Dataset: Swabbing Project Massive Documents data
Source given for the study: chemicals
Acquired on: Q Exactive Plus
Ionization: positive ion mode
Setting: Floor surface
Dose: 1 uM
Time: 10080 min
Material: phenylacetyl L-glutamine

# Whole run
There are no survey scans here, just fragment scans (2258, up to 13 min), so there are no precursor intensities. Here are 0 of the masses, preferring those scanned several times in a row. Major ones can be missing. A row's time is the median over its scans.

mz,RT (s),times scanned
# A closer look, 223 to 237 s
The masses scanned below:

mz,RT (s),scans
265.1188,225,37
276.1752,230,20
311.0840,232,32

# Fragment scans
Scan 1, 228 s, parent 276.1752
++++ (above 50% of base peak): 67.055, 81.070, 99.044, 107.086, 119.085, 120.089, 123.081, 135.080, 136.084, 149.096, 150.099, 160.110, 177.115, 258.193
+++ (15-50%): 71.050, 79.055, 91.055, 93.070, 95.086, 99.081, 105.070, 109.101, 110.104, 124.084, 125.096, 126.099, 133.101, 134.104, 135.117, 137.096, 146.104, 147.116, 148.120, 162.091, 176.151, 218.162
Tentative composition C20H22N+. This spectrum alone may not be enough to confirm it.

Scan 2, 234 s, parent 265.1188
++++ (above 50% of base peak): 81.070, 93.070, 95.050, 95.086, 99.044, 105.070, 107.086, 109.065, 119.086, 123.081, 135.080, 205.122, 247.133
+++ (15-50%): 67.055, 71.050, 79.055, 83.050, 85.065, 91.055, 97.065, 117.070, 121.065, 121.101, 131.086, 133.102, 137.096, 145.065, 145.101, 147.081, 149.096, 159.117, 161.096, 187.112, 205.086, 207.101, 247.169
[M+H]+ of C13H16N2O4, probably Phenylacetylglutamine, NC(=O)CCC(NC(=O)Cc1ccccc1)C(=O)O. A better scan would help confirm this.
Assigned peaks: m/z 207.101 C12H15O3+; m/z 205.086 C12H13O3+; m/z 161.096 C11H13O+; m/z 159.117 C12H15+; m/z 149.096 C10H13O+; m/z 147.081 C10H11O+; m/z 145.101 C11H13+; m/z 145.065 C10H9O+; m/z 137.096 C9H13O+; m/z 133.102 C10H13+; m/z 131.086 C10H11+; m/z 123.081 C8H11O+; m/z 121.101 C9H13+; m/z 121.065 C8H9O+; m/z 119.086 C9H11+; m/z 117.070 C9H9+; m/z 109.065 C7H9O+; m/z 107.086 C8H11+; m/z 105.070 C8H9+; m/z 99.044 C5H7O2+; m/z 97.065 C6H9O+; m/z 95.086 C7H11+; m/z 95.050 C6H7O+; m/z 93.070 C7H9+; m/z 91.055 C7H7+ benzyl/tropylium; m/z 85.065 C5H9O+; m/z 83.050 C5H7O+; m/z 81.070 C6H9+; m/z 79.055 C6H7+; m/z 71.050 C4H7O+; m/z 67.055 C5H7+
Chance of each structure for C13H16N2O4 [M+H]+: Phenylacetylglutamine, NC(=O)CCC(NC(=O)Cc1ccccc1)C(=O)O (75%); NC(=O)CCC(NC(=O)C=CC1=CC=CC1)C(=O)O (in silico) (3%); other (22%)

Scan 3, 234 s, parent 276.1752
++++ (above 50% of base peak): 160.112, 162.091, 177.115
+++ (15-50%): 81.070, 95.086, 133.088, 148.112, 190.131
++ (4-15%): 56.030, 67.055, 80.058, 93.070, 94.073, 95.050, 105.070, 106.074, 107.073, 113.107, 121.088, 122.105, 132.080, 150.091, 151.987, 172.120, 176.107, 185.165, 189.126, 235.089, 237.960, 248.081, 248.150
Tentative composition C20H22N+. A better scan would help confirm this.

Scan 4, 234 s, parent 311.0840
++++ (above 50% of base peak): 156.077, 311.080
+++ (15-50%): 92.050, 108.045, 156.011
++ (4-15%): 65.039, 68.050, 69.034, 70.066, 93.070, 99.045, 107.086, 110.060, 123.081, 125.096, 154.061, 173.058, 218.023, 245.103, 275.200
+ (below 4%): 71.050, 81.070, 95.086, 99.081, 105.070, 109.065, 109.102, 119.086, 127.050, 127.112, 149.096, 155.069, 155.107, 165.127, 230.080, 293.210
Likely Sulfadimethoxine, COc1cc(NS(=O)(=O)c2ccc(N)cc2)nc(OC)n1 or a close isomer (C12H14N4O4S, [M+H]+).
Assigned peaks: m/z 311.080 precursor; m/z 245.103 C12H13N4O2+; m/z 218.023 C6H8N3O4S+; m/z 173.058 C9H7N3O+•; m/z 156.077 C6H10N3O2+; m/z 156.011 C6H6NO2S+; m/z 155.107 C9H15O2+; m/z 154.061 C6H8N3O2+; m/z 149.096 C10H13O+; m/z 127.050 C5H7N2O2+; m/z 125.096 C8H13O+; m/z 123.081 C8H11O+; m/z 119.086 C9H11+; m/z 110.060 C6H8NO+; m/z 109.102 C8H13+; m/z 109.065 C7H9O+; m/z 108.045 C6H6NO+; m/z 107.086 C8H11+; m/z 105.070 C8H9+; m/z 99.081 C6H11O+; m/z 99.045 C5H7O2+; m/z 95.086 C7H11+; m/z 93.070 C7H9+; m/z 92.050 C6H6N+; m/z 81.070 C6H9+; m/z 71.050 C4H7O+; m/z 70.066 C4H8N+; m/z 69.034 C4H5O+; m/z 68.050 C4H6N+; m/z 65.039 C5H5+
Chance of each structure for C12H14N4O4S [M+H]+: Sulfadimethoxine, COc1cc(NS(=O)(=O)c2ccc(N)cc2)nc(OC)n1 (37%); Sulfadoxine, COc1ncnc(NS(=O)(=O)c2ccc(N)cc2)c1OC (11%); sulphamoprine, COc1cc(OC)nc(NS(=O)(=O)c2ccc(N)cc2)n1 (4%); other (48%)

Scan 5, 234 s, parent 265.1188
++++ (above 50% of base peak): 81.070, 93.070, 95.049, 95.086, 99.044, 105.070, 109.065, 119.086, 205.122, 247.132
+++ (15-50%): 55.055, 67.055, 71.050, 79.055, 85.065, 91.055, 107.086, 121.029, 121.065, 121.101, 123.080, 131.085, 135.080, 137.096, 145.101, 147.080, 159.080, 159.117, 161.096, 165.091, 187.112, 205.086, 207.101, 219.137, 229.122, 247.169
[M+H]+ of C13H16N2O4, probably Phenylacetylglutamine, NC(=O)CCC(NC(=O)Cc1ccccc1)C(=O)O. Class: Carboxylic acids and derivatives. A better scan would help confirm this.
Assigned peaks: m/z 207.101 C12H15O3+; m/z 205.086 C12H13O3+; m/z 165.091 C10H13O2+; m/z 161.096 C11H13O+; m/z 159.117 C12H15+; m/z 159.080 C11H11O+; m/z 147.080 C10H11O+; m/z 145.101 C11H13+; m/z 137.096 C9H13O+; m/z 131.085 C10H11+; m/z 123.080 C8H11O+; m/z 121.101 C9H13+; m/z 121.065 C8H9O+; m/z 121.029 C7H5O2+; m/z 119.086 C9H11+; m/z 109.065 C7H9O+; m/z 107.086 C8H11+; m/z 105.070 C8H9+; m/z 99.044 C5H7O2+; m/z 95.086 C7H11+; m/z 95.049 C6H7O+; m/z 93.070 C7H9+; m/z 91.055 C7H7+ benzyl/tropylium; m/z 85.065 C5H9O+; m/z 81.070 C6H9+; m/z 79.055 C6H7+; m/z 71.050 C4H7O+; m/z 67.055 C5H7+; m/z 55.055 C4H7+
Chance of each structure for C13H16N2O4 [M+H]+: Phenylacetylglutamine, NC(=O)CCC(NC(=O)Cc1ccccc1)C(=O)O (75%); NC(=O)CCC(NC(=O)C=CC1=CC=CC1)C(=O)O (in silico) (3%); other (22%)

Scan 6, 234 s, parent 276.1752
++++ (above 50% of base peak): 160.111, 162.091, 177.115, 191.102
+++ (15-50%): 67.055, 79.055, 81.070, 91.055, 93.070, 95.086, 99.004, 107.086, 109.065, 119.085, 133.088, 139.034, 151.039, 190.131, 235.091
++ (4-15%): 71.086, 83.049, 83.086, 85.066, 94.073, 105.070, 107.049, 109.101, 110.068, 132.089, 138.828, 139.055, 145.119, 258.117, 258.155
Tentative composition C20H22N+. A better scan would help confirm this.

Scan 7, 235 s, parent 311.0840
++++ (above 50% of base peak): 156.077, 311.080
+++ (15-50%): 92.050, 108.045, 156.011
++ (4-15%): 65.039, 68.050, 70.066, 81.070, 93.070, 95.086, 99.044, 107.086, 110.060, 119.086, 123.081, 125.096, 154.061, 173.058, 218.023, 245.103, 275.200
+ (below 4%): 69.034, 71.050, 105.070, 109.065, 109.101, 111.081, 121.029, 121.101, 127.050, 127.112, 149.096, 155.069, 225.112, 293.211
Likely Sulfadimethoxine, COc1cc(NS(=O)(=O)c2ccc(N)cc2)nc(OC)n1 or a close isomer (C12H14N4O4S, [M+H]+).
Assigned peaks: m/z 311.080 precursor; m/z 245.103 C12H13N4O2+; m/z 218.023 C6H8N3O4S+; m/z 173.058 C9H7N3O+•; m/z 156.077 C6H10N3O2+; m/z 156.011 C6H6NO2S+; m/z 154.061 C6H8N3O2+; m/z 149.096 C10H13O+; m/z 127.050 C5H7N2O2+; m/z 125.096 C8H13O+; m/z 123.081 C8H11O+; m/z 121.101 C9H13+; m/z 121.029 C7H5O2+; m/z 119.086 C9H11+; m/z 111.081 C7H11O+; m/z 110.060 C6H8NO+; m/z 109.101 C8H13+; m/z 109.065 C7H9O+; m/z 108.045 C6H6NO+; m/z 107.086 C8H11+; m/z 105.070 C8H9+; m/z 99.044 C5H7O2+; m/z 95.086 C7H11+; m/z 93.070 C7H9+; m/z 92.050 C6H6N+; m/z 81.070 C6H9+; m/z 71.050 C4H7O+; m/z 70.066 C4H8N+; m/z 69.034 C4H5O+; m/z 68.050 C4H6N+; m/z 65.039 C5H5+
Chance of each structure for C12H14N4O4S [M+H]+: Sulfadimethoxine, COc1cc(NS(=O)(=O)c2ccc(N)cc2)nc(OC)n1 (37%); Sulfadoxine, COc1ncnc(NS(=O)(=O)c2ccc(N)cc2)c1OC (11%); sulphamoprine, COc1cc(OC)nc(NS(=O)(=O)c2ccc(N)cc2)n1 (4%); other (48%)

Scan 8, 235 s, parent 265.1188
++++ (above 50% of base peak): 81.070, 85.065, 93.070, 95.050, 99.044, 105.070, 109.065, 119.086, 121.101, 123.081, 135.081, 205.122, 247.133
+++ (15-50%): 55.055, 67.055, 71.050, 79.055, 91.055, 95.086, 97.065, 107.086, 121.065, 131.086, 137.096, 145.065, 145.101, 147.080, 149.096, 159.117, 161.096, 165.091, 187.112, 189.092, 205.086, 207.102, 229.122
[M+H]+ of C13H16N2O4, probably Phenylacetylglutamine, NC(=O)CCC(NC(=O)Cc1ccccc1)C(=O)O. Class: Carboxylic acids and derivatives. A better scan would help confirm this.
Assigned peaks: m/z 207.102 C12H15O3+; m/z 205.086 C12H13O3+; m/z 189.092 C12H13O2+; m/z 165.091 C10H13O2+; m/z 161.096 C11H13O+; m/z 159.117 C12H15+; m/z 149.096 C10H13O+; m/z 147.080 C10H11O+; m/z 145.101 C11H13+; m/z 145.065 C10H9O+; m/z 137.096 C9H13O+; m/z 131.086 C10H11+; m/z 123.081 C8H11O+; m/z 121.101 C9H13+; m/z 121.065 C8H9O+; m/z 119.086 C9H11+; m/z 109.065 C7H9O+; m/z 107.086 C8H11+; m/z 105.070 C8H9+; m/z 99.044 C5H7O2+; m/z 97.065 C6H9O+; m/z 95.086 C7H11+; m/z 95.050 C6H7O+; m/z 93.070 C7H9+; m/z 91.055 C7H7+ benzyl/tropylium; m/z 85.065 C5H9O+; m/z 81.070 C6H9+; m/z 79.055 C6H7+; m/z 71.050 C4H7O+; m/z 67.055 C5H7+; m/z 55.055 C4H7+
Chance of each structure for C13H16N2O4 [M+H]+: Phenylacetylglutamine, NC(=O)CCC(NC(=O)Cc1ccccc1)C(=O)O (75%); other (25%)

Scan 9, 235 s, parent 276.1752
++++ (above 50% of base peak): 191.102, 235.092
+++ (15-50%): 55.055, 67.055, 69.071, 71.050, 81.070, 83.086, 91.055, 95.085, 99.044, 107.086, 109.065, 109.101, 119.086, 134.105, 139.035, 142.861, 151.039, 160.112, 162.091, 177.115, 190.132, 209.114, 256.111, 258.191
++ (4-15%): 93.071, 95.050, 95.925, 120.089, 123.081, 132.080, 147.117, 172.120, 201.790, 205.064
Tentative composition C20H22N+. A better scan would help confirm this.

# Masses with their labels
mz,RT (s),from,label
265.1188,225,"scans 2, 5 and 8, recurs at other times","likely Phenylacetylglutamine, C13H16N2O4 [M+H]+ (perhaps background, or a peak's tail)"
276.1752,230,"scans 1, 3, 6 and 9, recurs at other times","tentatively C20H22N+ (perhaps background, or a peak's tail)"
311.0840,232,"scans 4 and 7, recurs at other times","likely Sulfadimethoxine or an isomer, C12H14N4O4S [M+H]+, often an added standard (perhaps background, or a peak's tail)"